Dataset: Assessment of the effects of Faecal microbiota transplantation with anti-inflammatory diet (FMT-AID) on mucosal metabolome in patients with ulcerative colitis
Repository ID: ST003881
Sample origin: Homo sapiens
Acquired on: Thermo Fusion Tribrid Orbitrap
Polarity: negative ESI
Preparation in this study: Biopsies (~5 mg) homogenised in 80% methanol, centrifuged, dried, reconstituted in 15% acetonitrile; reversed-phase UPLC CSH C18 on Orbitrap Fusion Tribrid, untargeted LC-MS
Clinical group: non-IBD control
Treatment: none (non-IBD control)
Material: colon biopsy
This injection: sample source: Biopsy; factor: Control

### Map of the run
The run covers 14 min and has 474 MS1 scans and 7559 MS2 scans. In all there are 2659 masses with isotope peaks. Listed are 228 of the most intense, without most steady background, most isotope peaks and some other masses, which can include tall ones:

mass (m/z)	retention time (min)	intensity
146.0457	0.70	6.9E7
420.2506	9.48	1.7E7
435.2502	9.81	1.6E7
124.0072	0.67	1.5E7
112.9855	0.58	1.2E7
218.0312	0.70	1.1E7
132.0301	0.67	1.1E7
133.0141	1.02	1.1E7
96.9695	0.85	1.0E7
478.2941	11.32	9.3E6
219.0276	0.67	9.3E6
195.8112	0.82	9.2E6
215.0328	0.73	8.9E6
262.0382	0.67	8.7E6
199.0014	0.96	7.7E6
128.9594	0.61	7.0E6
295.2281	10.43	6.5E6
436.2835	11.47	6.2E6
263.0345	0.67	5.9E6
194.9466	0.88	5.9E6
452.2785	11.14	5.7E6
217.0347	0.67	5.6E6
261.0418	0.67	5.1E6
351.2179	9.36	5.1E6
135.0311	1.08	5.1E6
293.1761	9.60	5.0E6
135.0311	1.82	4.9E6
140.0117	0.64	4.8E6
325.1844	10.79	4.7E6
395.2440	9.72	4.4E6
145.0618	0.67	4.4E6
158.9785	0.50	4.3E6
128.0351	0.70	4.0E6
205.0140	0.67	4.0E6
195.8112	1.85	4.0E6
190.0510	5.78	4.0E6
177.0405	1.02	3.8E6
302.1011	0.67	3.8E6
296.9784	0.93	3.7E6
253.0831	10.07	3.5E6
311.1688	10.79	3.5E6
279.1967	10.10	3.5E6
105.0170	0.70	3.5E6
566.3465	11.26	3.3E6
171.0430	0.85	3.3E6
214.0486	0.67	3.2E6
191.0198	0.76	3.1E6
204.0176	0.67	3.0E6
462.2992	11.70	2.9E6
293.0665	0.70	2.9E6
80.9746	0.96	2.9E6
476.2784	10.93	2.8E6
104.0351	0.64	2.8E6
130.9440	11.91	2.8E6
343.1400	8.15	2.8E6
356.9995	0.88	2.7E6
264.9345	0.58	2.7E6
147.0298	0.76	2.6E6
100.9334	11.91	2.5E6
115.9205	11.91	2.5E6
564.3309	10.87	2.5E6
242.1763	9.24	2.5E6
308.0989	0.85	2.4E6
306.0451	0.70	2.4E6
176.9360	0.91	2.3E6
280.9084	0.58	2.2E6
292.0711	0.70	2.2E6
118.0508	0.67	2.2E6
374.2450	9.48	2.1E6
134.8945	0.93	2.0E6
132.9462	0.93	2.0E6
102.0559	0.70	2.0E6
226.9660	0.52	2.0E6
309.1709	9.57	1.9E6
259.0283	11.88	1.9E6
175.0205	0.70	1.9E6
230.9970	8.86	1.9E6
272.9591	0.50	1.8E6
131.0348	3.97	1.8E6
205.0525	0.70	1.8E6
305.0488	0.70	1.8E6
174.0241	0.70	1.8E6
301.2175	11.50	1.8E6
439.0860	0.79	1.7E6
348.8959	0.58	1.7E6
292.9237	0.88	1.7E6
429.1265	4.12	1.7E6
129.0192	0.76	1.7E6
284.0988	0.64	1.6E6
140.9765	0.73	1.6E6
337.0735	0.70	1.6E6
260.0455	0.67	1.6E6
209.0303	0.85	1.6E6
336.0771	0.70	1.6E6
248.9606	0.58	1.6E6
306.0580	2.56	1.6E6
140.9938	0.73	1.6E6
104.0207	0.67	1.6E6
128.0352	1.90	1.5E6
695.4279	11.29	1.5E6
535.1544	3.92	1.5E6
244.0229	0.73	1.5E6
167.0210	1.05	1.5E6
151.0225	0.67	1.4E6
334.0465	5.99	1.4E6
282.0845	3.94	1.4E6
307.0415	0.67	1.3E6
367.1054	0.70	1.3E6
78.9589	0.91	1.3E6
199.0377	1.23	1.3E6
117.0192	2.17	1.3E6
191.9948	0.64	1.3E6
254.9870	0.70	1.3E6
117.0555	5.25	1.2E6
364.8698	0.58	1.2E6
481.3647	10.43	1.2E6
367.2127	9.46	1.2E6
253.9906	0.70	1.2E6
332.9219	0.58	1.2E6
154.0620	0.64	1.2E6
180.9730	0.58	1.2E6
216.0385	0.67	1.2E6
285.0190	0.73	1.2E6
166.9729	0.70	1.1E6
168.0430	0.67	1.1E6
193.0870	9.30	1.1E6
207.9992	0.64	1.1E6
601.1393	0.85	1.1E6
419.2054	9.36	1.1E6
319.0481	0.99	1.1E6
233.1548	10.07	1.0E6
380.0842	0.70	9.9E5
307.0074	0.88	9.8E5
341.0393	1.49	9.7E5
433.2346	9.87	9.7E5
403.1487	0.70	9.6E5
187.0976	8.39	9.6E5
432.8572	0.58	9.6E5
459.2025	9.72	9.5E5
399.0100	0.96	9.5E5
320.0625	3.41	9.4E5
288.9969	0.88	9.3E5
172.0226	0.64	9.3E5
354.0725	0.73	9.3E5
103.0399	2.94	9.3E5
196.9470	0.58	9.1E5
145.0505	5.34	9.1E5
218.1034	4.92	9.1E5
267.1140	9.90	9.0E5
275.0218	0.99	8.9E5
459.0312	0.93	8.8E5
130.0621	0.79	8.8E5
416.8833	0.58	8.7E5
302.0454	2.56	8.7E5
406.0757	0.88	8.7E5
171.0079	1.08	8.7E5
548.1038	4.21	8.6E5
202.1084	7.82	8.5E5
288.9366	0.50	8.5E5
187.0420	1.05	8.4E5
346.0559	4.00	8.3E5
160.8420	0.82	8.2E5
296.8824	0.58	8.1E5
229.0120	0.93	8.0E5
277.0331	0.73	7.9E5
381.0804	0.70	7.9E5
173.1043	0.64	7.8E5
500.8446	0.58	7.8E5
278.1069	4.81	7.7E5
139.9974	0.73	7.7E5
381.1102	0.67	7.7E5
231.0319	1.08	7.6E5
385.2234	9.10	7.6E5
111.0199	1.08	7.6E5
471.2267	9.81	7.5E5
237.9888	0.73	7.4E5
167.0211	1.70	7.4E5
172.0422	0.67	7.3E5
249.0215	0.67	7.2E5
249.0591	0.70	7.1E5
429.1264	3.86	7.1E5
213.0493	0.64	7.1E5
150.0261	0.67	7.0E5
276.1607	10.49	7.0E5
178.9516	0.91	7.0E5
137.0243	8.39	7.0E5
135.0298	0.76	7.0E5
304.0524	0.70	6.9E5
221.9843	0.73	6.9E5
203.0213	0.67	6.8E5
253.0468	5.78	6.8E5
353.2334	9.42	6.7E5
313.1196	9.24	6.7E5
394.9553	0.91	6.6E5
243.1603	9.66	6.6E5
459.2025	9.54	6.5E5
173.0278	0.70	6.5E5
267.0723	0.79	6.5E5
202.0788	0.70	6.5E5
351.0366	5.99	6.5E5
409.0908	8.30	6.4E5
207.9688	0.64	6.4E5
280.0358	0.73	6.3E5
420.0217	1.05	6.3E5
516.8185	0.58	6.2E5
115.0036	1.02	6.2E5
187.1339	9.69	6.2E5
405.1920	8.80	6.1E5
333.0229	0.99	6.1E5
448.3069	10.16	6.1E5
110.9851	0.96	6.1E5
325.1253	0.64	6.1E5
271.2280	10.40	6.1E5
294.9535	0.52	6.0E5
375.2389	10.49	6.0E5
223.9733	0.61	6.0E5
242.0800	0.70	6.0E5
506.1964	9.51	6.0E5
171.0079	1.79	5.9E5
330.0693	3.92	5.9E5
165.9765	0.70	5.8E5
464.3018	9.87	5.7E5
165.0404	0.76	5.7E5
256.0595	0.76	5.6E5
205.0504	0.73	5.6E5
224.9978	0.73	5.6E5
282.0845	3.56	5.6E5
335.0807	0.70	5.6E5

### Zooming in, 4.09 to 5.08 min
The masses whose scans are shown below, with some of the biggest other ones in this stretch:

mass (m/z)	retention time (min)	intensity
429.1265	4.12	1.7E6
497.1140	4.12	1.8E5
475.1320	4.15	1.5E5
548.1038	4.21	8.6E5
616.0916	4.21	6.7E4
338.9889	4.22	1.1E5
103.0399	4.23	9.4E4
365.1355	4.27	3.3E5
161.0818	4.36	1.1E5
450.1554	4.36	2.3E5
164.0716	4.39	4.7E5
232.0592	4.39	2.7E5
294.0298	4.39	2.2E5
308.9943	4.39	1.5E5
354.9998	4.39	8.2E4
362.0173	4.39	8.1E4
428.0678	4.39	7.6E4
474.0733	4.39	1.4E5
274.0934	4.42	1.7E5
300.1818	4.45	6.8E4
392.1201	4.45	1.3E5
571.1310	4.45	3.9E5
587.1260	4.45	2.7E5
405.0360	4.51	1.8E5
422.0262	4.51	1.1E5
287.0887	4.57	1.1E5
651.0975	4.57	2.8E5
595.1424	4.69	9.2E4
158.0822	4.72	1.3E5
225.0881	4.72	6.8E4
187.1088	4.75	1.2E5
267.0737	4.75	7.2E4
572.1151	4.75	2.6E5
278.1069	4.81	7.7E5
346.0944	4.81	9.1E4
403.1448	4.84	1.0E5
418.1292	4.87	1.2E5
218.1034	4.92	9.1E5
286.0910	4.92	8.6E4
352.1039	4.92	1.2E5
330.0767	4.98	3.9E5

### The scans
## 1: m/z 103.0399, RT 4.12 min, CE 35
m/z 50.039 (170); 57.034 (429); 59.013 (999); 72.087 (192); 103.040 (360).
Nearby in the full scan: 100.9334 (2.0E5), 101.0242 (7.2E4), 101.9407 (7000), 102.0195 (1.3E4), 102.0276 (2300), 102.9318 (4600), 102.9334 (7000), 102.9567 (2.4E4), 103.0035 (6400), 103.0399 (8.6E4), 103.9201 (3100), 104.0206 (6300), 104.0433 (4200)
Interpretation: Ion formula C4H7O3-; adduct and structure open.
Fragment ions: m/z 103.040 C4H7O3- precursor; m/z 59.013 C2H3O2- loss of C2H4O; m/z 57.034 C3H5O- loss of CH2O2

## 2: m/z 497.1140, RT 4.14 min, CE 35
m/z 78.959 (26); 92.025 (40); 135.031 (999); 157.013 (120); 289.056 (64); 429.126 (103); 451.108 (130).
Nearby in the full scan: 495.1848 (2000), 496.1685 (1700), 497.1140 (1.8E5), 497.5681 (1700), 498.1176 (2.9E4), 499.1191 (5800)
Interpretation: Ion formula C17H22N4NaO12-; adduct and structure open. This ion alone may not settle the call.
Fragment ions: m/z 451.108 C16H20N4NaO10- loss of CH2O2; m/z 429.126 C16H21N4O10- loss of CHNaO2; m/z 135.031 C5H3N4O-; m/z 92.025 C4H2N3-

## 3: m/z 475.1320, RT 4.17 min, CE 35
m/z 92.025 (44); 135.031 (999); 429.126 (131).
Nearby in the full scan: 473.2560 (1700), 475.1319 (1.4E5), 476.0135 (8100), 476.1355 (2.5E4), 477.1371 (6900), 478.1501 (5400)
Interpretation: Ion formula C17H23N4O12-; adduct and structure open.
Fragment ions: m/z 429.126 C16H21N4O10- loss of CH2O2; m/z 135.031 C5H3N4O-; m/z 92.025 C4H2N3-

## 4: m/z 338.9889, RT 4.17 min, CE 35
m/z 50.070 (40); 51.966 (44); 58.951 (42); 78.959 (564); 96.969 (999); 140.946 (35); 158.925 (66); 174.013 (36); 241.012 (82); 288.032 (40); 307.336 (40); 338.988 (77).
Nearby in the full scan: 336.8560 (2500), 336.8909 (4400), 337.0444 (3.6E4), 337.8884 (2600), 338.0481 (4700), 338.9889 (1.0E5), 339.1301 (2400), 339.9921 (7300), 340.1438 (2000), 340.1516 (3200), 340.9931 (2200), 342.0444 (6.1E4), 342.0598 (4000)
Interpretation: C6H13O12P2-; most likely C6H14O12P2 as [M-H]-. No structure assigned.
Fragment ions: m/z 338.988 C6H13O12P2- precursor; m/z 241.012 C6H10O8P- loss of H3PO4; m/z 96.969 H2O4P-; m/z 78.959 O3P-

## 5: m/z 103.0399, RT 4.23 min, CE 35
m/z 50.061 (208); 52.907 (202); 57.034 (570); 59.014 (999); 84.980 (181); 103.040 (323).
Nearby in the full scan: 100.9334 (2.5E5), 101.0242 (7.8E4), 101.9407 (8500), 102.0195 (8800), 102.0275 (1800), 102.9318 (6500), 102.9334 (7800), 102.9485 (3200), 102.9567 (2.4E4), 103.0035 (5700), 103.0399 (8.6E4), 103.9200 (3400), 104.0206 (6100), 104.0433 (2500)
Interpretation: Ion formula C4H7O3-; adduct and structure open.
Fragment ions: m/z 103.040 C4H7O3- precursor; m/z 59.014 C2H3O2- loss of C2H4O; m/z 57.034 C3H5O- loss of CH2O2

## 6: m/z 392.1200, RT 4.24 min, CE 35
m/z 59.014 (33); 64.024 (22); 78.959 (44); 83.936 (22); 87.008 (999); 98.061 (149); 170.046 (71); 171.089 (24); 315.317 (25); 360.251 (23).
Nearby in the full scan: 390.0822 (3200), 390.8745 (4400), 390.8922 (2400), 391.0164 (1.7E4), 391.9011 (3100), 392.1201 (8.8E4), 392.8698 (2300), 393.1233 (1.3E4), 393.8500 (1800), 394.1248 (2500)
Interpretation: C15H22NO11-; most likely C15H23NO11 as [M-H]-. No structure assigned.
Fragment ions: m/z 170.046 C7H8NO4-; m/z 98.061 C5H8NO-; m/z 87.008 C3H3O3-
Candidates for C15H23NO11 [M-H]-, with the chance of each: CC(=O)NC1C(O)CC(O)(C(=O)O)OC1C(O)C(COC(C)=O)OC(C)=O, p=0.18; CC(=O)NC1C(O)CC(O)(C(=O)O)OC1C(OC(C)=O)C(O)COC(C)=O, p=0.12; CC(=O)NC(C(O)CC(=O)C(=O)O)C(O)C(OC(C)=O)C(O)COC(C)=O, p=0.03; none of these, p=0.67

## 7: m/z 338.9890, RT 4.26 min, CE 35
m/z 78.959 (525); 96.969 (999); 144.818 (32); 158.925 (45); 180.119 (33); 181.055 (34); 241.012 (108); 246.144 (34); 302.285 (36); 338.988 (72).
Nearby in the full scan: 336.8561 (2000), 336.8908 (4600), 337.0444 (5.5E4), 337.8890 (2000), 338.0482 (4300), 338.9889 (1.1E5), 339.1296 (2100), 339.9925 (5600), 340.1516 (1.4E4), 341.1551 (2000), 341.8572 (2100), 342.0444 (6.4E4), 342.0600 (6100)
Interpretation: C6H13O12P2-; most likely C6H14O12P2 as [M-H]-. No structure assigned. Likely class: Organooxygen compounds.
Fragment ions: m/z 338.988 C6H13O12P2- precursor; m/z 241.012 C6H10O8P- loss of H3PO4; m/z 96.969 H2O4P-; m/z 78.959 O3P-

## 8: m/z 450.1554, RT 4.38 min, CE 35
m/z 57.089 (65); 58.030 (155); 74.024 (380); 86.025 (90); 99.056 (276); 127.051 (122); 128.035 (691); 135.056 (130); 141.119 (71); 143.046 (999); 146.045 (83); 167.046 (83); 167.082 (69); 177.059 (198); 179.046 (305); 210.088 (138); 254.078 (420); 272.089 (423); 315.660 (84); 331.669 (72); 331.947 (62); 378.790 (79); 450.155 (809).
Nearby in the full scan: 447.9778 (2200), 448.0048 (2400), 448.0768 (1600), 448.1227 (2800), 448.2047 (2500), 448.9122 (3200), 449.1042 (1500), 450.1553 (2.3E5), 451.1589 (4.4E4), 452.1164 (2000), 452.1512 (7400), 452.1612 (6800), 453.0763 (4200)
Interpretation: Tentative composition C17H28N3O9S-.
Fragment ions: m/z 450.155 C17H28N3O9S- precursor; m/z 272.089 C10H14N3O6-; m/z 254.078 C10H12N3O5-; m/z 210.088 C9H12N3O3-; m/z 179.046 C8H7N2O3-; m/z 177.059 C7H13O3S-; m/z 167.082 C8H11N2O2-; m/z 167.046 C7H7N2O3-; m/z 146.045 C5H8NO4-; m/z 143.046 C5H7N2O3-; m/z 135.056 C7H7N2O-; m/z 128.035 C5H6NO3-; m/z 127.051 C5H7N2O2-; m/z 99.056 C4H7N2O-; m/z 86.025 C3H4NO2-; m/z 74.024 C2H4NO2-; m/z 58.030 C2H4NO-

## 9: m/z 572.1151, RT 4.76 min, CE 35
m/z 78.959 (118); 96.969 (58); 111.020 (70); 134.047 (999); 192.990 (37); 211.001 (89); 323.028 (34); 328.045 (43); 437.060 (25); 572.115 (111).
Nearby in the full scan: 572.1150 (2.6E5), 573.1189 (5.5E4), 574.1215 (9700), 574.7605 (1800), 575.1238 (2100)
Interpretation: C19H23N7O12P-; most likely C19H24N7O12P as [M-H]-. No structure assigned.
Fragment ions: m/z 572.115 C19H23N7O12P- precursor; m/z 211.001 C5H8O7P-; m/z 134.047 C5H4N5-; m/z 111.020 C4H3N2O2-; m/z 96.969 H2O4P-; m/z 78.959 O3P-
Candidates for C19H24N7O12P [M-H]-, with the chance of each: Nc1ncnc2c1ncn2C1OC(CO)C(OP(=O)(O)OCC2OC(n3ccc(=O)[nH]c3=O)C(O)C2O)C1O, p=0.48; Uridylyladenosine, Nc1ncnc2c1ncn2C1OC(COP(=O)(O)OC2C(CO)OC(n3ccc(=O)[nH]c3=O)C2O)C(O)C1O, p=0.15; Nc1ncnc2c1ncn2C1OC(CO)C(O)C1OP(=O)(O)OCC1OC(n2ccc(=O)[nH]c2=O)C(O)C1O, p=0.07; Nc1ncnc2c1ncn2C1OC(COP(=O)(O)OC2C(O)C(CO)OC2n2ccc(O)nc2=O)C(O)C1O, p=0.05; none of these, p=0.25

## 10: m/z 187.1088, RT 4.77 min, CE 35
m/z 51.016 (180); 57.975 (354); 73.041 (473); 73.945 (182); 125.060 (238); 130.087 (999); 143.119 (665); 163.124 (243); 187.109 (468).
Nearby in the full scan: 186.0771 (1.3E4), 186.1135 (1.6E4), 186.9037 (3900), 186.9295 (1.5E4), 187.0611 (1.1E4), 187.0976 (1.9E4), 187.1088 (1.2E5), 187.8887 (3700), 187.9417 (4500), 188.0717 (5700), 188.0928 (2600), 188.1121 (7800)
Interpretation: C8H15N2O3-; most likely C8H16N2O3 as [M-H]-. No structure assigned. Likely class: Carboxylic acids and derivatives.
Fragment ions: m/z 187.109 C8H15N2O3- precursor; m/z 143.119 C7H15N2O- loss of CO2; m/z 130.087 C6H12NO2- loss of C2H3NO; m/z 125.060 C7H9O2- loss of CH6N2O; m/z 73.041 C2H5N2O-
Candidates for C8H16N2O3 [M-H]-, with the chance of each: Gly-Leu, CC(C)CC(NC(=O)CN)C(=O)O, p=0.38; Gly-Ile, CCC(C)C(NC(=O)CN)C(=O)O, p=0.06; none of these, p=0.56

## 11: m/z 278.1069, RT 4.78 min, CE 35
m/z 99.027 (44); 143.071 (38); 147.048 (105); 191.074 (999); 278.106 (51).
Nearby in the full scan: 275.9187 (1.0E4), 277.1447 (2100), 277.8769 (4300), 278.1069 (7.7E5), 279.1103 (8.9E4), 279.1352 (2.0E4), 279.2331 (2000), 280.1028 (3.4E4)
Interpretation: Ion formula C11H20NO5S-; adduct and structure open.
Fragment ions: m/z 278.106 C11H20NO5S- precursor; m/z 191.074 C8H15O3S- loss of C3H5NO2; m/z 147.048 C6H11O2S-; m/z 99.027 C5H7S-

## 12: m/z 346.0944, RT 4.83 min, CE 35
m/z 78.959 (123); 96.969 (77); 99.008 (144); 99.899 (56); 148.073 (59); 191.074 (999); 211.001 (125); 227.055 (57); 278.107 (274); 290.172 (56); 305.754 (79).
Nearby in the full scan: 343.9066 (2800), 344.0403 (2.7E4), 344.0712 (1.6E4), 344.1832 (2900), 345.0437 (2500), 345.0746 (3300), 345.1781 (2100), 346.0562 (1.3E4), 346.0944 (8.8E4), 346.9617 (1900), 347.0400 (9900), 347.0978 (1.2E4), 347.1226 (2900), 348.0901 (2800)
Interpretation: C12H21NNaO7S-; most likely C11H21NO5S as [M-H+HCOONa]-. No structure assigned. Likely class: Carboxylic acids and derivatives. This ion alone may not settle the call.
Fragment ions: m/z 278.107 C11H20NO5S- loss of CHNaO2; m/z 227.055 C10H11O6-; m/z 191.074 C8H15O3S-; m/z 148.073 C7H11NNaO-; m/z 99.008 C4H3O3-

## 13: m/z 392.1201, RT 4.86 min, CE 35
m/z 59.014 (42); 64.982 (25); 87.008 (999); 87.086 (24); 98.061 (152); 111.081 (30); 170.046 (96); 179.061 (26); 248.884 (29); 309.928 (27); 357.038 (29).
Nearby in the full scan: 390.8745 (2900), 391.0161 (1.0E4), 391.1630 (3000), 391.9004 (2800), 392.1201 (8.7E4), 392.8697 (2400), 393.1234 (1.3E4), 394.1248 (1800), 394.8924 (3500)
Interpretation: C15H22NO11-; most likely C15H23NO11 as [M-H]-. No structure assigned. Likely class: Organooxygen compounds.
Fragment ions: m/z 170.046 C7H8NO4-; m/z 98.061 C5H8NO-; m/z 87.008 C3H3O3-; m/z 59.014 C2H3O2-
Candidates for C15H23NO11 [M-H]-, with the chance of each: CC(=O)NC1C(O)CC(O)(C(=O)O)OC1C(O)C(COC(C)=O)OC(C)=O, p=0.18; CC(=O)NC1C(O)CC(O)(C(=O)O)OC1C(OC(C)=O)C(O)COC(C)=O, p=0.12; CC(=O)NC(C(O)CC(=O)C(=O)O)C(O)C(OC(C)=O)C(O)COC(C)=O, p=0.03; none of these, p=0.67

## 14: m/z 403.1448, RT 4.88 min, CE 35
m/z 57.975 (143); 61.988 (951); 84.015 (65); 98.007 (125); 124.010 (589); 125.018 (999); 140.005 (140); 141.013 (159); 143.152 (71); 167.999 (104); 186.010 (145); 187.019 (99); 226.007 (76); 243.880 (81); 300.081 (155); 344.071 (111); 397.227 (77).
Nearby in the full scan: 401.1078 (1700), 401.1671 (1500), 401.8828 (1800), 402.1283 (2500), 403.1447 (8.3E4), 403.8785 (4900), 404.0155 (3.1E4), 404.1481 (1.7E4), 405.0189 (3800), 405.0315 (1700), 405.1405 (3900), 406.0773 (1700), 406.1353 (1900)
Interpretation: Tentative composition C19H23N4O4S-.
Fragment ions: m/z 344.071 C16H14N3O4S- loss of C3H9N; m/z 300.081 C15H14N3O2S-; m/z 186.010 C6H6N2O3S-•; m/z 167.999 C6H4N2O2S-•; m/z 141.013 C5H5N2OS-; m/z 140.005 C5H4N2OS-•; m/z 125.018 C5H5N2S-; m/z 124.010 C5H4N2S-•; m/z 98.007 C4H4NS-; m/z 57.975 CNS-

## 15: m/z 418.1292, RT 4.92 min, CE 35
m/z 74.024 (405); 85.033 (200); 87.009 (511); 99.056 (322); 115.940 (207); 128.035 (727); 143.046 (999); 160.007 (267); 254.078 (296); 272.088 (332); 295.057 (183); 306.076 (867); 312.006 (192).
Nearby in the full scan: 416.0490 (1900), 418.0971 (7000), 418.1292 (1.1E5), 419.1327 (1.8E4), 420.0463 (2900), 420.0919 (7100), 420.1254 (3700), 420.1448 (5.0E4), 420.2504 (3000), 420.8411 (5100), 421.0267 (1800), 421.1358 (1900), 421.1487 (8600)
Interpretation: C16H24N3O8S-; most likely C16H25N3O8S as [M-H]-. No structure assigned.
Fragment ions: m/z 306.076 C10H16N3O6S-; m/z 295.057 C12H11N2O7-; m/z 272.088 C10H14N3O6-; m/z 254.078 C10H12N3O5-; m/z 160.007 C5H6NO3S-; m/z 143.046 C5H7N2O3-; m/z 128.035 C5H6NO3-; m/z 99.056 C4H7N2O-; m/z 87.009 C3H3O3-; m/z 74.024 C2H4NO2-

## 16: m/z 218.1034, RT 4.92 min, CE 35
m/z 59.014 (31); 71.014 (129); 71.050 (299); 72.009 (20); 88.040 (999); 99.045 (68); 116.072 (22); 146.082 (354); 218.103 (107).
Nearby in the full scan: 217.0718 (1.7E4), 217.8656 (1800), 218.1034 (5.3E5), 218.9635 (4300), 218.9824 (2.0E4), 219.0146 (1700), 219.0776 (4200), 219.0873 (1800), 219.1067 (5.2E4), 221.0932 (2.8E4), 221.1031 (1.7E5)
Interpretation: [M-H]-, C9H17NO5, CC(C)(CO)C(O)C(=O)NCCC(=O)O, pantothenic acid [level 2].
Fragment ions: m/z 218.103 C9H16NO5- precursor; m/z 146.082 C6H12NO3- (*NC(=O)C(O)C(C)(C)CO); m/z 116.072 C5H10NO2-; m/z 99.045 C5H7O2-; m/z 88.040 C3H6NO2-; m/z 72.009 C2H2NO2-; m/z 71.050 C4H7O- (*C(C)(C)CO); m/z 71.014 C3H3O2-; m/z 59.014 C2H3O2- acetate or sugar cross-ring ion

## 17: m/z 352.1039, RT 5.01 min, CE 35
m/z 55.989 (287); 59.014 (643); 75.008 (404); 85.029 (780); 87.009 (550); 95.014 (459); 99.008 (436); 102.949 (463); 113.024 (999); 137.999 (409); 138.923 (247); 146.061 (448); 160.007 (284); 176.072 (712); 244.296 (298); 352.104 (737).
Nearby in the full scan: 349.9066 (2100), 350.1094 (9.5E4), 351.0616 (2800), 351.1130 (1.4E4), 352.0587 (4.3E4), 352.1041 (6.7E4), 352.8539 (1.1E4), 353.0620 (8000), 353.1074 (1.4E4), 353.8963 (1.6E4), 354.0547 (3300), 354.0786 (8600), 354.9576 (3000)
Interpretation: C16H18NO8-; most likely C16H19NO8 as [M-H]-. No structure assigned.
Fragment ions: m/z 352.104 C16H18NO8- precursor; m/z 176.072 C10H10NO2-; m/z 146.061 C9H8NO-; m/z 113.024 C5H5O3-; m/z 99.008 C4H3O3-; m/z 95.014 C5H3O2-; m/z 87.009 C3H3O3-; m/z 85.029 C4H5O2-; m/z 75.008 C2H3O3-; m/z 59.014 C2H3O2-
Candidates for C16H19NO8 [M-H]-, with the chance of each: O=C(O)C1OC(Oc2ccc3[nH]cc(CCO)c3c2)C(O)C(O)C1O, p=0.10; none of these, p=0.90

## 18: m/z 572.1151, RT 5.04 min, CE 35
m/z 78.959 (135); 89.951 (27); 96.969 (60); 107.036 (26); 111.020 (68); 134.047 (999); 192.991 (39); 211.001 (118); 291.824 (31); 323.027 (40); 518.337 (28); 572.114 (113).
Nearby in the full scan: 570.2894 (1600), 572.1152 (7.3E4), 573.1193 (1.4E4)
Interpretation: C19H23N7O12P-; most likely C19H24N7O12P as [M-H]-. No structure assigned.
Fragment ions: m/z 572.114 C19H23N7O12P- precursor; m/z 211.001 C5H8O7P-; m/z 134.047 C5H4N5-; m/z 111.020 C4H3N2O2-; m/z 96.969 H2O4P-; m/z 78.959 O3P-
Candidates for C19H24N7O12P [M-H]-, with the chance of each: Nc1ncnc2c1ncn2C1OC(CO)C(OP(=O)(O)OCC2OC(n3ccc(=O)[nH]c3=O)C(O)C2O)C1O, p=0.48; Uridylyladenosine, Nc1ncnc2c1ncn2C1OC(COP(=O)(O)OC2C(CO)OC(n3ccc(=O)[nH]c3=O)C2O)C(O)C1O, p=0.15; Nc1ncnc2c1ncn2C1OC(CO)C(O)C1OP(=O)(O)OCC1OC(n2ccc(=O)[nH]c2=O)C(O)C1O, p=0.07; Nc1ncnc2c1ncn2C1OC(COP(=O)(O)OC2C(O)C(CO)OC2n2ccc(O)nc2=O)C(O)C1O, p=0.05; none of these, p=0.25

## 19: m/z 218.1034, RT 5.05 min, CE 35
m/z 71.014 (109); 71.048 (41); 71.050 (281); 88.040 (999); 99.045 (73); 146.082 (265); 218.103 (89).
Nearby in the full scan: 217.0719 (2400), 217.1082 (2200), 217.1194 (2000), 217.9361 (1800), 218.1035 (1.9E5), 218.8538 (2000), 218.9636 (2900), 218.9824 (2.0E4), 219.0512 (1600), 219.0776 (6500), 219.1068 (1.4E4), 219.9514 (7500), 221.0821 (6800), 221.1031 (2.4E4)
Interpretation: pantothenic acid, C9H17NO5, [M-H]-, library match (level 2). SMILES CC(C)(CO)C(O)C(=O)NCCC(=O)O Regioisomers cannot be ruled out by MS2.
Fragment ions: m/z 218.103 C9H16NO5- precursor; m/z 146.082 C6H12NO3- (*NC(=O)C(O)C(C)(C)CO); m/z 99.045 C5H7O2-; m/z 88.040 C3H6NO2-; m/z 71.050 C4H7O- (*C(C)(C)CO); m/z 71.014 C3H3O2-

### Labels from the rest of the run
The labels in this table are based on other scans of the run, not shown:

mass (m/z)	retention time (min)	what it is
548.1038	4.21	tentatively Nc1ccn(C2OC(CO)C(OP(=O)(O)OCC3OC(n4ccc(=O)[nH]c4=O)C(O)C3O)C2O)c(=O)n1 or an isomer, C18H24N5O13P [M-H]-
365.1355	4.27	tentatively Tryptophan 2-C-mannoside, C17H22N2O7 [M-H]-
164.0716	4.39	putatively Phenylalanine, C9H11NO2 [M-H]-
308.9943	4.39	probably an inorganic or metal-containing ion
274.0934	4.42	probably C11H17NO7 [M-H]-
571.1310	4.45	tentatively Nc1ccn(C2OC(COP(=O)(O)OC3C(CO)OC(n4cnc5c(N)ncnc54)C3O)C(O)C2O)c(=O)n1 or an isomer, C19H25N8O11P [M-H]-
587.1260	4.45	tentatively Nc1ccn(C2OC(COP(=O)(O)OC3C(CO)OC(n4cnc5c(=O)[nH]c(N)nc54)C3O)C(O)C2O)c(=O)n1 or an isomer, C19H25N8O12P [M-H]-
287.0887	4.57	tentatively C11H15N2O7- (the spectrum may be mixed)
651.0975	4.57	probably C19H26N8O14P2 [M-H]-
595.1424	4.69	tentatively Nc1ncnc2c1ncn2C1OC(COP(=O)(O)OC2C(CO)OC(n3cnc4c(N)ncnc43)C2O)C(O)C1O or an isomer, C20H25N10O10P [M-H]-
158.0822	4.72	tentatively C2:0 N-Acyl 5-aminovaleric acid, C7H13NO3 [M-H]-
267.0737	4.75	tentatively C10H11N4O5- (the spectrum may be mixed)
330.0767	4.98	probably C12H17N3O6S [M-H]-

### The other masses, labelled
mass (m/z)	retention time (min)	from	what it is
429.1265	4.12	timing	probably [M-H]- of the molecule that gives 475.1320 (C16H22N4O10)
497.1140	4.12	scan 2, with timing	probably [M-H+HCOONa]- of the molecule that gives 475.1320 (C16H22N4O10)
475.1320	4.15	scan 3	C17H23N4O12-, which with 429.1265 and 497.1140 fits [M+HCOO]- of C16H22N4O10
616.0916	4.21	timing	probably [M-H+HCOONa]- of the molecule that gives 548.1038 (C18H24N5O13P)
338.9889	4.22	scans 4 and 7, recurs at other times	probably C6H14O12P2 [M-H]- (perhaps background, or a peak's tail)
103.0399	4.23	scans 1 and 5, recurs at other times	C4H7O3- (perhaps background, or a peak's tail)
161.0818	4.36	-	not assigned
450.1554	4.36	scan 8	tentatively C17H28N3O9S-
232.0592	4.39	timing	probably [M-H+HCOONa]- of the molecule that gives 164.0716 (putatively Phenylalanine)
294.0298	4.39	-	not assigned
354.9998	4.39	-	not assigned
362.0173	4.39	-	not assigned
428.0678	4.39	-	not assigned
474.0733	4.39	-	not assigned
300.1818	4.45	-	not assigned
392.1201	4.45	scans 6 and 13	probably C15H23NO11 [M-H]-
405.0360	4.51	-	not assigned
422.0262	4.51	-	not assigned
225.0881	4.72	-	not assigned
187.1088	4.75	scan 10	probably C8H16N2O3 [M-H]-
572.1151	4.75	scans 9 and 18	probably C19H24N7O12P [M-H]-
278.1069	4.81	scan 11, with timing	probably [M-H]- of the molecule that gives 346.0944 (C11H21NO5S)
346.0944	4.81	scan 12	probably C11H21NO5S [M-H+HCOONa]-
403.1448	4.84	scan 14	tentatively C19H23N4O4S-
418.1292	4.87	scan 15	probably C16H25N3O8S [M-H]-
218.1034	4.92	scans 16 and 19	putatively pantothenic acid, C9H17NO5 [M-H]-
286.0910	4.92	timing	probably [M-H+HCOONa]- of the molecule that gives 218.1034 (putatively pantothenic acid)
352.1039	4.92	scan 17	probably C16H19NO8 [M-H]-

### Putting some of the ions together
- At 4.15 min, 3 masses probably come from one molecule, C16H22N4O10: 475.1320 [M+HCOO]-, 429.1265 [M-H]- and 497.1140 [M-H+HCOONa]-.
- At 4.21 min, 2 masses probably come from one molecule, tentatively Nc1ccn(C2OC(CO)C(OP(=O)(O)OCC3OC(n4ccc(=O)[nH]c4=O)C(O)C3O)C2O)c(=O)n1 or an isomer (C18H24N5O13P): 548.1038 [M-H]- and 616.0916 [M-H+HCOONa]-.
- At 4.39 min, 2 masses probably come from one molecule, putatively Phenylalanine (C9H11NO2): 164.0716 [M-H]- and 232.0592 [M-H+HCOONa]-.
- At 4.81 min, 2 masses probably come from one molecule, C11H21NO5S: 346.0944 [M-H+HCOONa]- and 278.1069 [M-H]-.
- At 4.92 min, 2 masses probably come from one molecule, putatively pantothenic acid (C9H17NO5): 218.1034 [M-H]- and 286.0910 [M-H+HCOONa]-.